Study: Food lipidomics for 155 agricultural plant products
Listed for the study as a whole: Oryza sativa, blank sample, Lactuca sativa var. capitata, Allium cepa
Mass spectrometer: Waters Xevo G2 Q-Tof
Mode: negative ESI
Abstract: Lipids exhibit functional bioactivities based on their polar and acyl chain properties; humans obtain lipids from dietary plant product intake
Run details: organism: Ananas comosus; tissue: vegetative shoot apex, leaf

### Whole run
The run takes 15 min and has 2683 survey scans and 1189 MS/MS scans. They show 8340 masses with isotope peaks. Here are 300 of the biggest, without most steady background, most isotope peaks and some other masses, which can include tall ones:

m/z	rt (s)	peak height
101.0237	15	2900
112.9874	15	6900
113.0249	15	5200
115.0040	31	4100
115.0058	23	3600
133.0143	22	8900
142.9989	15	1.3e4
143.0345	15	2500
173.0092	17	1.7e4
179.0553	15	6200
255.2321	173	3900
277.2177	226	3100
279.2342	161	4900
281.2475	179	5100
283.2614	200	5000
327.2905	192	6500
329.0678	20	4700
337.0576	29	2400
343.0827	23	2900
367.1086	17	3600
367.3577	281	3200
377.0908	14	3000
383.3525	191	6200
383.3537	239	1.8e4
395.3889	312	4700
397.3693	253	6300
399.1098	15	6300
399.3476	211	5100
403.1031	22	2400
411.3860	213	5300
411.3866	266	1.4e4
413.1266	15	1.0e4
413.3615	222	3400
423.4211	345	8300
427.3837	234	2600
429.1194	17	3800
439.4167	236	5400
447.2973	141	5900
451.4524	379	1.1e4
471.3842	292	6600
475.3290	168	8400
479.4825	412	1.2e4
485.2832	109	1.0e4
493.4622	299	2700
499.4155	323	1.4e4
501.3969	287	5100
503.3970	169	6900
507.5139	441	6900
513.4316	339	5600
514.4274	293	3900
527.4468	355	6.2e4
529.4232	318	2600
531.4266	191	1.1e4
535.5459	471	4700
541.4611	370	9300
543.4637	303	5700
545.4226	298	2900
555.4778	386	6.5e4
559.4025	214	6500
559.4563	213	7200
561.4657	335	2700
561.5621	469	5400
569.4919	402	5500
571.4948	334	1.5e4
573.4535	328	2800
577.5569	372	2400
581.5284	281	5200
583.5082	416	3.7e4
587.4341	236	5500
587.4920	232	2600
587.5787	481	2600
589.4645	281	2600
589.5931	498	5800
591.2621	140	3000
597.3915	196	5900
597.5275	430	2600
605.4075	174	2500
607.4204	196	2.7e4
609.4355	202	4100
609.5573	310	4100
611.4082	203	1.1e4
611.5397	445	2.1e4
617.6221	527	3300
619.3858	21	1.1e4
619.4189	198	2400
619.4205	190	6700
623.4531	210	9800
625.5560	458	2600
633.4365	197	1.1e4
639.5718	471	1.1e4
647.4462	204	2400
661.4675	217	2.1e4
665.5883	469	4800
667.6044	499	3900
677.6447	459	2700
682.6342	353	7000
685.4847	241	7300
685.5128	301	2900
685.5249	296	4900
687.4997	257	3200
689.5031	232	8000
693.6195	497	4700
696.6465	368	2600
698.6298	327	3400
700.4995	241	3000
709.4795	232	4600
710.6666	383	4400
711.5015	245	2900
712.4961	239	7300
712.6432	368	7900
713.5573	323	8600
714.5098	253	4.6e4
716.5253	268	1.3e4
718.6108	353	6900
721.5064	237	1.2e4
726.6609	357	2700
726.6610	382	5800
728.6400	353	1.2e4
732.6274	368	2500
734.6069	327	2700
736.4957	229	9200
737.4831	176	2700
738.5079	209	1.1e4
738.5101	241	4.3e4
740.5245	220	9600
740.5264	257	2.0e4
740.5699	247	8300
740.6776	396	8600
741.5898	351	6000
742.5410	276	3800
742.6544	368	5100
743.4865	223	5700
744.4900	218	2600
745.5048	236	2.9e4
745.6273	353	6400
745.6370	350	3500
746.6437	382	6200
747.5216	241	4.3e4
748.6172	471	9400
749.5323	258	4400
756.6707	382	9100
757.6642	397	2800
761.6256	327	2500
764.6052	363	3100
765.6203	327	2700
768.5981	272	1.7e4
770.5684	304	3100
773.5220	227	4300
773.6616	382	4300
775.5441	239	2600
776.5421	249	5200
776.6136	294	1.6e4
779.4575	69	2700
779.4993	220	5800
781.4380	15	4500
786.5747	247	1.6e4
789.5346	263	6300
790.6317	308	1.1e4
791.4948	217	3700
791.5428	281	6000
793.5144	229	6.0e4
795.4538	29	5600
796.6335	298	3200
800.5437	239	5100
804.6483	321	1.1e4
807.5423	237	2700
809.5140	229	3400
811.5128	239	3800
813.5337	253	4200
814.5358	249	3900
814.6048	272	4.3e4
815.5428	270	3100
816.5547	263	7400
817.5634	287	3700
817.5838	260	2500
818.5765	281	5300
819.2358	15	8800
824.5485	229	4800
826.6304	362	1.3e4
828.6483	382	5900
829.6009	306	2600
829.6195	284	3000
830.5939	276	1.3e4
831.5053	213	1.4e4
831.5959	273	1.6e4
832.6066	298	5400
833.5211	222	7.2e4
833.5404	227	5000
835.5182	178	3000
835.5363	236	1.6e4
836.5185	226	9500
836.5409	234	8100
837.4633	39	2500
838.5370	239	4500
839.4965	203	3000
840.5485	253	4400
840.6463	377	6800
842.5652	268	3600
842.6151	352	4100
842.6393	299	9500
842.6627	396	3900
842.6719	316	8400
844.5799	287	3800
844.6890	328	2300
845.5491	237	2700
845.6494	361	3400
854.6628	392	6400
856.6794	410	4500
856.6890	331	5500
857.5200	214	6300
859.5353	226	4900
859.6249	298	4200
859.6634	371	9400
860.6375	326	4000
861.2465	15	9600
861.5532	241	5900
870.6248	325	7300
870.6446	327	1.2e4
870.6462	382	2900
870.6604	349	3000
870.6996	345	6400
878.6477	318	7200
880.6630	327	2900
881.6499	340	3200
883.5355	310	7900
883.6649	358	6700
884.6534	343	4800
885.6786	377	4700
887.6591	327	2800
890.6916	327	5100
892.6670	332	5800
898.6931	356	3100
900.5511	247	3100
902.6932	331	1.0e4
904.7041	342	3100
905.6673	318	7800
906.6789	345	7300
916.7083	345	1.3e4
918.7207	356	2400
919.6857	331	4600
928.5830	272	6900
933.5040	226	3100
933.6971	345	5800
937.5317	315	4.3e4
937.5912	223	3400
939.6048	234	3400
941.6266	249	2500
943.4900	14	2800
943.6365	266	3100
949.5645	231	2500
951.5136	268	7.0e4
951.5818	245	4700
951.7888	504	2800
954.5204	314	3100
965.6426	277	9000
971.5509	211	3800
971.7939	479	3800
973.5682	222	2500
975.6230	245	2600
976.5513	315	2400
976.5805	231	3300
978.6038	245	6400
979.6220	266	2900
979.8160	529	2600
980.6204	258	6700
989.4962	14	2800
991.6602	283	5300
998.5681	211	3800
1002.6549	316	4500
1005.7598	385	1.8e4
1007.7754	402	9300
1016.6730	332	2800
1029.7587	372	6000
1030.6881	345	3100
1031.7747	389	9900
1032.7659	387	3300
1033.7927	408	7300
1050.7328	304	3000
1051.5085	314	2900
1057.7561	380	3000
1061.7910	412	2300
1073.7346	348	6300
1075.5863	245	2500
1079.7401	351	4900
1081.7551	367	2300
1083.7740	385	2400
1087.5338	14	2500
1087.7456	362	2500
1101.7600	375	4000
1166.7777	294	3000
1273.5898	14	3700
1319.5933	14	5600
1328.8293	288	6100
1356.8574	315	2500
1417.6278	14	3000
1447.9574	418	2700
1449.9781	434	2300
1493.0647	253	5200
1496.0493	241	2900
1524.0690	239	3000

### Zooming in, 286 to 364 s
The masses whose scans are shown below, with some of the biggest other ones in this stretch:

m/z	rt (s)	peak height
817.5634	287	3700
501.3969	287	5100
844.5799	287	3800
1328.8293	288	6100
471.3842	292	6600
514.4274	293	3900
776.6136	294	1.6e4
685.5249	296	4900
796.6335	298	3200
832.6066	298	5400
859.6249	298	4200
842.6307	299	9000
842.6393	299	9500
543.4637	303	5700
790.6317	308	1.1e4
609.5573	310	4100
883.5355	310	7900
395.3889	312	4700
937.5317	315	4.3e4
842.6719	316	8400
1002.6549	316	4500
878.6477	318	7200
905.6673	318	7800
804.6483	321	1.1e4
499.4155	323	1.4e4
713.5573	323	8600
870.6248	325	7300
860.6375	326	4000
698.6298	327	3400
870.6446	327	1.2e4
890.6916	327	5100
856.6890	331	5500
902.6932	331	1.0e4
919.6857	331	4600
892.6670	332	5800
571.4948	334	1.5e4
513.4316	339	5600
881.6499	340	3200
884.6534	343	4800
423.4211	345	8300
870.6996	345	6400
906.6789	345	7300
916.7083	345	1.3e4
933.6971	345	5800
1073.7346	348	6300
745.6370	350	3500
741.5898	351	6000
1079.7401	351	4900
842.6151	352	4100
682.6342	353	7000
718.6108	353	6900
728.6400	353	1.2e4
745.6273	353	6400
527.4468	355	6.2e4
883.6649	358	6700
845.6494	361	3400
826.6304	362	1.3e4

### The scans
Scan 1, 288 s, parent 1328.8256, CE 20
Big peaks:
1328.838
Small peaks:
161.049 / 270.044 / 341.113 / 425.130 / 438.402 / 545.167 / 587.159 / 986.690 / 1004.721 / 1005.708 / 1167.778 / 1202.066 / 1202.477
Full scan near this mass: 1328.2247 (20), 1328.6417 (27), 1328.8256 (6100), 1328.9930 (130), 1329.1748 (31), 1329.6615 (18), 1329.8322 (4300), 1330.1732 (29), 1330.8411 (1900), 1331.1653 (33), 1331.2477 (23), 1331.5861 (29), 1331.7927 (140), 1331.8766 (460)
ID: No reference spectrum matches. Formula: undetermined. Neutral losses: C12H20O10 to 1004.721.

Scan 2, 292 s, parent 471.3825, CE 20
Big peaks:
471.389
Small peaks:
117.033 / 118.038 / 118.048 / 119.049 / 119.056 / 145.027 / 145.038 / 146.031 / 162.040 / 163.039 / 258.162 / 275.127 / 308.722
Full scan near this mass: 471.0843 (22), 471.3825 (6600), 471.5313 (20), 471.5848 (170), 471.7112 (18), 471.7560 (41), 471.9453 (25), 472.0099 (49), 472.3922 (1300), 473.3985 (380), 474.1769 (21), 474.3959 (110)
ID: Ion formula C31H51O3-; adduct and structure open. A better scan would help confirm this.

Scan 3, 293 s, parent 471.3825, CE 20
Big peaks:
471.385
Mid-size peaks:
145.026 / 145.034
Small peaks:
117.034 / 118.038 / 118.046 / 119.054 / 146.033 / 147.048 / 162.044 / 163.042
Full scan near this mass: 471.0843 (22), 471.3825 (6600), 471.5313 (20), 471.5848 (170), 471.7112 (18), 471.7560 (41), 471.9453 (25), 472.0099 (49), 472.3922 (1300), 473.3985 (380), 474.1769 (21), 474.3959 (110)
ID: Ion formula C31H51O3-; adduct and structure open.

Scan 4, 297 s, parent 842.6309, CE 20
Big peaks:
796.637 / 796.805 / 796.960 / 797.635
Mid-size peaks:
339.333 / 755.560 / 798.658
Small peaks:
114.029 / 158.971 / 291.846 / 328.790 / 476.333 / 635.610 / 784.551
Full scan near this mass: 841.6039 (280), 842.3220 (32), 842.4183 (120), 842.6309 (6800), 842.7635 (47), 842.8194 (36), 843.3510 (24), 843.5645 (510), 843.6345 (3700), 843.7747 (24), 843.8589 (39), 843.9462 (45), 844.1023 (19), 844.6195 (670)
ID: Ion formula C47H88NO11-; adduct and structure open. Likely class: Sphingolipids. A better scan would help confirm this.
Fragment ions: 635.610: C45H79O-; 796.637: C46H86NO9- loss of CH2O2

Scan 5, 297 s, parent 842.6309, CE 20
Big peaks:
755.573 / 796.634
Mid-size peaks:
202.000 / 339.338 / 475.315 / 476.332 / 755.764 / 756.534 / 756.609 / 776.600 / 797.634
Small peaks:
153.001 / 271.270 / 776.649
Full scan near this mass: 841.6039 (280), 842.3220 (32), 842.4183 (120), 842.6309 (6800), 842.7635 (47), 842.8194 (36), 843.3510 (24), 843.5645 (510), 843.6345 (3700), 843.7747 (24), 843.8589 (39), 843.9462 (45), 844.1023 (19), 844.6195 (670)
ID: Ion formula C47H88NO11-; adduct and structure open. Likely class: Sphingolipids. A better scan would help confirm this.
Fragment ions: 202.000: C6H4NO7-; 755.573: C43H79O10- loss of C4H9NO; 756.534: C41H74NO11- loss of C6H14; 776.600: C46H82NO8-; 796.634: C46H86NO9- loss of CH2O2

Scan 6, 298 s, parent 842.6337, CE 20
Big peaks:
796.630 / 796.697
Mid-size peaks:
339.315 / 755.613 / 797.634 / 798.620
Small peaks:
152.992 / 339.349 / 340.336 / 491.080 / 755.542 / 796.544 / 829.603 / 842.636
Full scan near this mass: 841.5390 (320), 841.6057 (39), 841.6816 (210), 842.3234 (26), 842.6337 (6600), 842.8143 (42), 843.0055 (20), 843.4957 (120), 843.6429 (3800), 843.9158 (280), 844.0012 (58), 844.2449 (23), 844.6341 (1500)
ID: Ion formula probably C47H88NO11-.
Fragment ions: 796.630: C46H86NO9- loss of CH2O2; 842.636: precursor

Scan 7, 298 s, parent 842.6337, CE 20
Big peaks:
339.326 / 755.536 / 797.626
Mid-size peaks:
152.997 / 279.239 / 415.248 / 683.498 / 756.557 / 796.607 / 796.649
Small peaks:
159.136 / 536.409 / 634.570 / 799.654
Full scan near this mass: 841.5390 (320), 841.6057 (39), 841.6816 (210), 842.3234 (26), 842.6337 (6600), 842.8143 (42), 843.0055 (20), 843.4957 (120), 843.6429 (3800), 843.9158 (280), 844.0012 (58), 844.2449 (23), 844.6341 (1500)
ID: Ion formula C47H88NO11-; adduct and structure open. Likely class: Sphingolipids. A better scan would help confirm this.
Fragment ions: 339.326: C22H43O2-; 415.248: C25H35O5-; 755.536: C42H75O11- loss of C5H13N

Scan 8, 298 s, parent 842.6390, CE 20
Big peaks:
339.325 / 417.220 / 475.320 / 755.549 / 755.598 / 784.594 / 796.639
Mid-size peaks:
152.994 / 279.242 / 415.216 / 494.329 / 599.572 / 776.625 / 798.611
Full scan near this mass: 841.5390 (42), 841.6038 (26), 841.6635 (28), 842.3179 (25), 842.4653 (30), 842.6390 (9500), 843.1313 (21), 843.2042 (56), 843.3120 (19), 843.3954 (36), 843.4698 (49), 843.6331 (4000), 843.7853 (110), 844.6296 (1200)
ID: Ion formula probably C47H88NO11-.
Fragment ions: 339.325: C22H43O2-; 755.598: C44H83O9- loss of C3H5NO2; 776.625: C43H86NO10- loss of C4H2O; 784.594: C44H82NO10- loss of C3H6O; 796.639: C46H86NO9- loss of CH2O2; 798.611: C45H84NO10- loss of C2H4O

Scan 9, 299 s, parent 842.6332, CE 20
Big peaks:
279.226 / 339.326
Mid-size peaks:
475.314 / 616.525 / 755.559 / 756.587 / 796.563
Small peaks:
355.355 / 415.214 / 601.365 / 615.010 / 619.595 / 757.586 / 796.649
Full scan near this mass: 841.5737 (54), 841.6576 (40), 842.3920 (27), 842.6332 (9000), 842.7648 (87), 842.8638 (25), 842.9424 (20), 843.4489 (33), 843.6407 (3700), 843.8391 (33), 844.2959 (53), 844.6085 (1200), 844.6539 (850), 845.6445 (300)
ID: Ion formula C47H88NO11-; adduct and structure open. A better scan would help confirm this.
Fragment ions: 339.326: C22H43O2-; 415.214: C24H31O6-; 601.365: C31H53O11-; 757.586: C43H81O10- loss of C4H7NO

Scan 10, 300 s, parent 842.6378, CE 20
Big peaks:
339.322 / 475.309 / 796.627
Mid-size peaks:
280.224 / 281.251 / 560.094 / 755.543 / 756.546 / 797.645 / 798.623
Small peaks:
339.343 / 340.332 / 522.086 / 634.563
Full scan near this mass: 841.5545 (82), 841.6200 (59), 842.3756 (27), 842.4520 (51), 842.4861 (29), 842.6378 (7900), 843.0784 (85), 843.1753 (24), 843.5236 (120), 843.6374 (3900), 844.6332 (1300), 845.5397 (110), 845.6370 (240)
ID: Ion formula C47H88NO11-; adduct and structure open. A better scan would help confirm this.

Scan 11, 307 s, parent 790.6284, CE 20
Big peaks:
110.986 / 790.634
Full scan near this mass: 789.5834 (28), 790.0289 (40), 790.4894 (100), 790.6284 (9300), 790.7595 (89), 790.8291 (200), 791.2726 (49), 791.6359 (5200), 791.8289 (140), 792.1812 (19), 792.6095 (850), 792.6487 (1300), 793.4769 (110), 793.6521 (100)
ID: Ion formula probably C44H87NO8P-. What was isolated is the M+2 isotope of that ion.

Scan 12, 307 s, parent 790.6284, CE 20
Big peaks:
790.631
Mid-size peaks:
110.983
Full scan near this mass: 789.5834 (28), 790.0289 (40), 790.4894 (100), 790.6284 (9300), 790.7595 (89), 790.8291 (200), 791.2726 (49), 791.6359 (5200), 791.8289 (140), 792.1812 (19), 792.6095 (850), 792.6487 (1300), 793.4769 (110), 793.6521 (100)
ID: Ion formula probably C44H87NO8P-. What was isolated is the M+2 isotope of that ion.

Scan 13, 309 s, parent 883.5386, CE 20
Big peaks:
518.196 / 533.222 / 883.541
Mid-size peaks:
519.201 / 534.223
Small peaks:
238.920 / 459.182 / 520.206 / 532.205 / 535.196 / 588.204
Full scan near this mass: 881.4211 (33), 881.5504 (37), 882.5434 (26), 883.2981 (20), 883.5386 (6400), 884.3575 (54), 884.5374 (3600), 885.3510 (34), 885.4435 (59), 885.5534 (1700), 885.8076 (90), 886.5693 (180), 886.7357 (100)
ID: Ion formula probably C55H71N4O6-. Likely class: Tetrapyrroles and derivatives.
Fragment ions: 518.196: C33H28NO5-; 519.201: C31H27N4O4-; 533.222: C32H29N4O4-; 535.196: C31H27N4O5-; 883.541: precursor

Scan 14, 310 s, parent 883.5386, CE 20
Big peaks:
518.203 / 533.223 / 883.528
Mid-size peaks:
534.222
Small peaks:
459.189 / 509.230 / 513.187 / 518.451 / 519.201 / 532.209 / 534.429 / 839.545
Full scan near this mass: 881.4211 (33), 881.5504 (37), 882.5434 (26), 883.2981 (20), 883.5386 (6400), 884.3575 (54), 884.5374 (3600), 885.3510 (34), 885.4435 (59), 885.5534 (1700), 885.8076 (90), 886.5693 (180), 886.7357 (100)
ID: Ion formula probably C55H71N4O6-. Likely class: Tetrapyrroles and derivatives.
Fragment ions: 509.230: C33H33O5-; 513.187: C33H25N2O4-; 518.203: C33H28NO5-; 519.201: C31H27N4O4-; 532.209: C34H30NO5-; 533.223: C32H29N4O4-; 839.545: C54H71N4O4- loss of CO2

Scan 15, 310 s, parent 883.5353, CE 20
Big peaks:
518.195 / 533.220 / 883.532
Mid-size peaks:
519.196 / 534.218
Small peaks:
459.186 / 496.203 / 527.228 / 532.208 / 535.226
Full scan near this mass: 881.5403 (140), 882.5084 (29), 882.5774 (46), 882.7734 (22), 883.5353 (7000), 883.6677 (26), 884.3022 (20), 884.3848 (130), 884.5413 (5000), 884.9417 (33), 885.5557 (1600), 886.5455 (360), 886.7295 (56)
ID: Ion formula probably C55H71N4O6-. Likely class: Tetrapyrroles and derivatives.
Fragment ions: 496.203: C33H26N3O2-; 518.195: C33H28NO5-; 533.220: C32H29N4O4-; 883.532: precursor

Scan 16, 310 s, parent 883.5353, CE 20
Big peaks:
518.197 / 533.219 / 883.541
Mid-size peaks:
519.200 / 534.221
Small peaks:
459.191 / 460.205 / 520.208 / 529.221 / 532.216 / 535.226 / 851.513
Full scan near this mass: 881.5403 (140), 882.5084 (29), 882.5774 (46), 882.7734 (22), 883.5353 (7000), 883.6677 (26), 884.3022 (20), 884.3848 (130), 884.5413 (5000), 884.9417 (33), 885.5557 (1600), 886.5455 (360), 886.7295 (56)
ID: Ion formula probably C55H71N4O6-. Likely class: Tetrapyrroles and derivatives.
Fragment ions: 518.197: C33H28NO5-; 532.216: C34H30NO5-; 533.219: C32H29N4O4-; 851.513: C54H67N4O5- loss of CH4O; 883.541: precursor

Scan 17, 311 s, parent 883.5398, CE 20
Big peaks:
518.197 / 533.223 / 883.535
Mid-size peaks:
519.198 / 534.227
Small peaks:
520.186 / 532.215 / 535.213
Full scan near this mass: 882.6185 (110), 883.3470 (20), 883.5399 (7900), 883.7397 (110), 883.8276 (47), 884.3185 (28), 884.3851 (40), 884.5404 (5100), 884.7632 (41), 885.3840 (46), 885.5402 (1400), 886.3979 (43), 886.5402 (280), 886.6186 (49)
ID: Ion formula probably C55H71N4O6-. Likely class: Tetrapyrroles and derivatives.
Fragment ions: 518.197: C33H28NO5-; 520.186: C31H26N3O5-; 532.215: C34H30NO5-; 533.223: C32H29N4O4-; 535.213: C34H31O6-; 883.535: precursor

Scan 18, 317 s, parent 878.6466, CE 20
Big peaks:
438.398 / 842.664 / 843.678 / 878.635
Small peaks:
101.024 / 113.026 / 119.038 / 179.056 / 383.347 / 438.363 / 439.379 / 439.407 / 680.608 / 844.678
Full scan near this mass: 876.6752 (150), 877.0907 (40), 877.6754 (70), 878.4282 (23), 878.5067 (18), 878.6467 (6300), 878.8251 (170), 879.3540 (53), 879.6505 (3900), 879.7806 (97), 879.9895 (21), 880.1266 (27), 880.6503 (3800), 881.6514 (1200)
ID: Ion formula C48H93ClNO10-; adduct and structure open. Likely class: Sphingolipids. A better scan would help confirm this.
Fragment ions: 101.024: C4H5O3-; 113.026: C5H5O3-; 179.056: C6H11O6-; 383.347: C25H48Cl-; 438.363: C26H48NO4-; 438.398: C27H52NO3-; 439.379: C27H51O4-; 439.407: C29H56Cl-; 680.608: C43H83ClNO2-

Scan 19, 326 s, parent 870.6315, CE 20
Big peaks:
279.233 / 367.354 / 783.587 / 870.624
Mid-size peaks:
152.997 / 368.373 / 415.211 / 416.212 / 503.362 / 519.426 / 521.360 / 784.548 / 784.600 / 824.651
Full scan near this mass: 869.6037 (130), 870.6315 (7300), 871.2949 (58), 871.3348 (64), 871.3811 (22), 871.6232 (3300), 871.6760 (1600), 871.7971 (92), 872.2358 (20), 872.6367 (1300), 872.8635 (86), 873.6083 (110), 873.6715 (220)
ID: Ion formula probably C48H89NO10P-.

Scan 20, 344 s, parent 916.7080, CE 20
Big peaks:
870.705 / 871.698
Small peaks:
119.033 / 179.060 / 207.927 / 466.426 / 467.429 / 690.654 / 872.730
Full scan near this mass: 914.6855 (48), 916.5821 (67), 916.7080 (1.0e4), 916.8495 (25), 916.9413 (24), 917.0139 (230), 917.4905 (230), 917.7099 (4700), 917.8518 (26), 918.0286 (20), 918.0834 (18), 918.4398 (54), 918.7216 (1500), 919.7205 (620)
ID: Ion formula C51H98NO12-; adduct and structure open. Likely class: Sphingolipids.
Fragment ions: 466.426: C29H56NO3-; 467.429: C33H55O-; 690.654: C48H84NO-; 870.705: C50H96NO10- loss of CH2O2

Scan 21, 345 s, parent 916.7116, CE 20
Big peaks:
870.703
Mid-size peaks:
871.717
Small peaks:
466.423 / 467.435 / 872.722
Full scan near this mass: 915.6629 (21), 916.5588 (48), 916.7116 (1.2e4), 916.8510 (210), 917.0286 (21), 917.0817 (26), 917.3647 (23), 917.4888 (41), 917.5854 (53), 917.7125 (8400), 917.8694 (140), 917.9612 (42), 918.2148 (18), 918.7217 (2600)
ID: Ion formula C51H98NO12-; adduct and structure open. Likely class: Sphingolipids.
Fragment ions: 870.703: C50H96NO10- loss of CH2O2

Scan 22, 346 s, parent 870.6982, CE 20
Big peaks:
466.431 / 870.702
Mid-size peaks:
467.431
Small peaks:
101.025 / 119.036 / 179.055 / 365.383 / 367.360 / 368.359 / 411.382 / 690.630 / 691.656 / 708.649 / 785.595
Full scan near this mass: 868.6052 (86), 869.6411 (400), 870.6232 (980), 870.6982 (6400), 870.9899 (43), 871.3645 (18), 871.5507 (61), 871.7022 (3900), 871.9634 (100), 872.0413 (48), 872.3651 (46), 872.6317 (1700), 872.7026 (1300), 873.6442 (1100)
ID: Comes out with scan 20, and the two masses fit one molecule, C50H97NO10, as [M+HCOO]- there and [M-H]- here. A weak lead: HexCer 44:1;O4, C50H97NO10, [M-H]-.
Fragment ions: 101.025: C4H5O3-; 119.036: C4H7O4-; 179.055: C6H11O6-; 365.383: C25H49O-; 367.360: C24H47O2-; 411.382: C26H51O3-; 466.431: C29H56NO3-; 690.630: C40H84NO7-; 691.656: C45H87O4-; 708.649: C44H86NO5-; 870.702: precursor

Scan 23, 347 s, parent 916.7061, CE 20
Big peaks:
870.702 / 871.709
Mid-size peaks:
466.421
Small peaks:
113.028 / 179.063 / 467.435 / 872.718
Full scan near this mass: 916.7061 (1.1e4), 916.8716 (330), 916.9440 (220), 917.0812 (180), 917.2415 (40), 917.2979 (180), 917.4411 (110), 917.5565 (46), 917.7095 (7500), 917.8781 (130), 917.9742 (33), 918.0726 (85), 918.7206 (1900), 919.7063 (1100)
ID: Comes out with scan 22, and the two masses fit one molecule, C50H97NO10, as [M-H]- there and [M+HCOO]- here. The ion is then C51H98NO12-.
Fragment ions: 870.702: C50H96NO10- loss of CH2O2; 872.718: C50H98NO10- loss of CO2

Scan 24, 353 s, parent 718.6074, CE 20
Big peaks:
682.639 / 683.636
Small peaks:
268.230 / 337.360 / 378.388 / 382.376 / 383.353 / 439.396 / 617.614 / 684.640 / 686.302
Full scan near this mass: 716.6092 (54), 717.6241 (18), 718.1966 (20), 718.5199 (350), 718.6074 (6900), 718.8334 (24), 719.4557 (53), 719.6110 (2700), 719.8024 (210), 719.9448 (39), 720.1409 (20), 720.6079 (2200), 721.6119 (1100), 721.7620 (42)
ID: Likely the lipid Cer 42:0;O4 (C42H85NO5, [M+Cl]-). This ion alone may not settle the call.
Fragment ions: 268.230: C16H30NO2-; 383.353: C24H47O3-; 682.639: C42H84NO5- loss of HCl

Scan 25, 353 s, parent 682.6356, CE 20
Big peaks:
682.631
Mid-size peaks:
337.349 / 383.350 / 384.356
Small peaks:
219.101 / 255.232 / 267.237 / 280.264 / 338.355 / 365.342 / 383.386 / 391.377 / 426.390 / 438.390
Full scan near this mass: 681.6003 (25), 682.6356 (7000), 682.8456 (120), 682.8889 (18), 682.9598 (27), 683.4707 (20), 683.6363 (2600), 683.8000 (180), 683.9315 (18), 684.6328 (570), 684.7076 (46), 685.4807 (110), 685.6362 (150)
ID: Elutes with scan 24, and together they fit one molecule, C42H85NO5, as [M+Cl]- there and [M-H]- here. That would make the ion C42H84NO5-.

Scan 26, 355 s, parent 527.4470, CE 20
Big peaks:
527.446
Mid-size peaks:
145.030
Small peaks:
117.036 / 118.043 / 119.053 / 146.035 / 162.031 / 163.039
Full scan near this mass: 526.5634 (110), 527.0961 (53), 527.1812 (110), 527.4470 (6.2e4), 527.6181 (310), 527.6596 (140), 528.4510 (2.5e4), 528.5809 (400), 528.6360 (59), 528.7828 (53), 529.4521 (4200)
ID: Likely hexacosyl (E)-3-(4-hydroxyphenyl)prop-2-enoate, CCCCCCCCCCCCCCCCCCCCCCCCCCOC(=O)C=Cc1ccc(O)cc1 or a close isomer (C35H60O3, [M-H]-). Likely class: Cinnamic acids and derivatives.
Fragment ions: 145.030: C9H5O2-; 163.039: C9H7O3-; 527.446: precursor

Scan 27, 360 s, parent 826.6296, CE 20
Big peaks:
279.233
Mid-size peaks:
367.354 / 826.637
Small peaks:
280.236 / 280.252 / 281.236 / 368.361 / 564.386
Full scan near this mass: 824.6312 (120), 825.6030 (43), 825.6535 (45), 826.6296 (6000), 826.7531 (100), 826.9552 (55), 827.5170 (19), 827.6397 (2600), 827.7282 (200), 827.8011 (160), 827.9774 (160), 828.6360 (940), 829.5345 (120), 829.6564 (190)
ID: C47H89NO8P-; most likely C47H90NO8P as [M-H]-. No structure assigned. Likely class: Glycerophospholipids.
Fragment ions: 279.233: C18H31O2-; 826.637: precursor

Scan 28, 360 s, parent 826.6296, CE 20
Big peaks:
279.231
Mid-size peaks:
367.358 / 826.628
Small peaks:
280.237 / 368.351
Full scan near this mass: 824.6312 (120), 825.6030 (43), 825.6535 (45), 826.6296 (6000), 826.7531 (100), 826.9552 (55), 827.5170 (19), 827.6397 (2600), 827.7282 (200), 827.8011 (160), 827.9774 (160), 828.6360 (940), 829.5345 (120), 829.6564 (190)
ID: C47H89NO8P-; most likely C47H90NO8P as [M-H]-. No structure assigned. Likely class: Glycerophospholipids.
Fragment ions: 279.231: C18H31O2-; 367.358: C24H47O2-; 368.351: C23H46NO2-; 826.628: precursor

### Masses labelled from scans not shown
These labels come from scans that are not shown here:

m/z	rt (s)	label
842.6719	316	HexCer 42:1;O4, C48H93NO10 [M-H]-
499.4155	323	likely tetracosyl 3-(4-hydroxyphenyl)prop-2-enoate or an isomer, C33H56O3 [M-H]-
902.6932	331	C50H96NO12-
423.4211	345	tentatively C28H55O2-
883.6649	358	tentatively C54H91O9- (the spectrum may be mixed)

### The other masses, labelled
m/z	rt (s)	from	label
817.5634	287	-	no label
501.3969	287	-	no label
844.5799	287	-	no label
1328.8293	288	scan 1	no label
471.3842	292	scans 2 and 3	probably C31H51O3-
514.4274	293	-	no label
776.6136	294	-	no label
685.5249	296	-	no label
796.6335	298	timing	probably [M-H]- of the molecule that gives 842.6393 (tentatively C46H87NO9)
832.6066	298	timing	probably [M+Cl]- of the molecule that gives 842.6393 (tentatively C46H87NO9)
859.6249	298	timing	probably [M+NO3]- of the molecule that gives 842.6393 (tentatively C46H87NO9)
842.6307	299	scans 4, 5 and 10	probably C47H88NO11-
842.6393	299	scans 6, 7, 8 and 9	tentatively C47H88NO11-, which with 796.6335, 832.6066 and 859.6249 fits [M+HCOO]- of C46H87NO9
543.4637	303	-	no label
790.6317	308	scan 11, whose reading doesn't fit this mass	no label
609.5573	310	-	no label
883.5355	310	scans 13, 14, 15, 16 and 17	tentatively C55H71N4O6-
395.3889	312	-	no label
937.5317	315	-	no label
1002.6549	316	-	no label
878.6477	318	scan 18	probably C48H93ClNO10-
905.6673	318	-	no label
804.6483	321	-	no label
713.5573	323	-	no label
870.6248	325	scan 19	tentatively C48H89NO10P-
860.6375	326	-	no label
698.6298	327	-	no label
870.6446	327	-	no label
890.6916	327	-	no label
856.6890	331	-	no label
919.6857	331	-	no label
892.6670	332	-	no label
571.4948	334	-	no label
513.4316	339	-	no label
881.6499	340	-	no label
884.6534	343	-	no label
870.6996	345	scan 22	tentatively HexCer 44:1;O4, C50H97NO10 [M-H]-
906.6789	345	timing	probably [M+Cl]- of the molecule that gives 870.6996 (tentatively HexCer 44:1;O4)
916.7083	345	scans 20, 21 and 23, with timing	probably [M+HCOO]- of the molecule that gives 870.6996 (tentatively HexCer 44:1;O4)
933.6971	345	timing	probably [M+NO3]- of the molecule that gives 870.6996 (tentatively HexCer 44:1;O4)
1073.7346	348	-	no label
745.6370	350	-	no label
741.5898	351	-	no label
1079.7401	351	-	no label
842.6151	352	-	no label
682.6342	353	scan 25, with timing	probably [M-H]- of the molecule that gives 718.6108 (likely Cer 42:0;O4)
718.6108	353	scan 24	likely Cer 42:0;O4, C42H85NO5 [M+Cl]-
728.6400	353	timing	probably [M+HCOO]- of the molecule that gives 718.6108 (likely Cer 42:0;O4)
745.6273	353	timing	probably [M+NO3]- of the molecule that gives 718.6108 (likely Cer 42:0;O4)
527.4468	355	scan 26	likely hexacosyl (E)-3-(4-hydroxyphenyl)prop-2-enoate or an isomer, C35H60O3 [M-H]-
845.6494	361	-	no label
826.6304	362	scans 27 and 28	probably C47H90NO8P [M-H]-

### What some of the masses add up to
- At 299 s, 4 masses probably come from one molecule, C46H87NO9: 842.6393 [M+HCOO]-, 796.6335 [M-H]-, 832.6066 [M+Cl]- and 859.6249 [M+NO3]-.
- At 345 s, 4 masses probably come from one molecule, tentatively HexCer 44:1;O4 (C50H97NO10): 870.6996 [M-H]-, 916.7083 [M+HCOO]-, 906.6789 [M+Cl]- and 933.6971 [M+NO3]-.
- At 353 s, 4 masses probably come from one molecule, likely Cer 42:0;O4 (C42H85NO5): 718.6108 [M+Cl]-, 682.6342 [M-H]-, 728.6400 [M+HCOO]- and 745.6273 [M+NO3]-.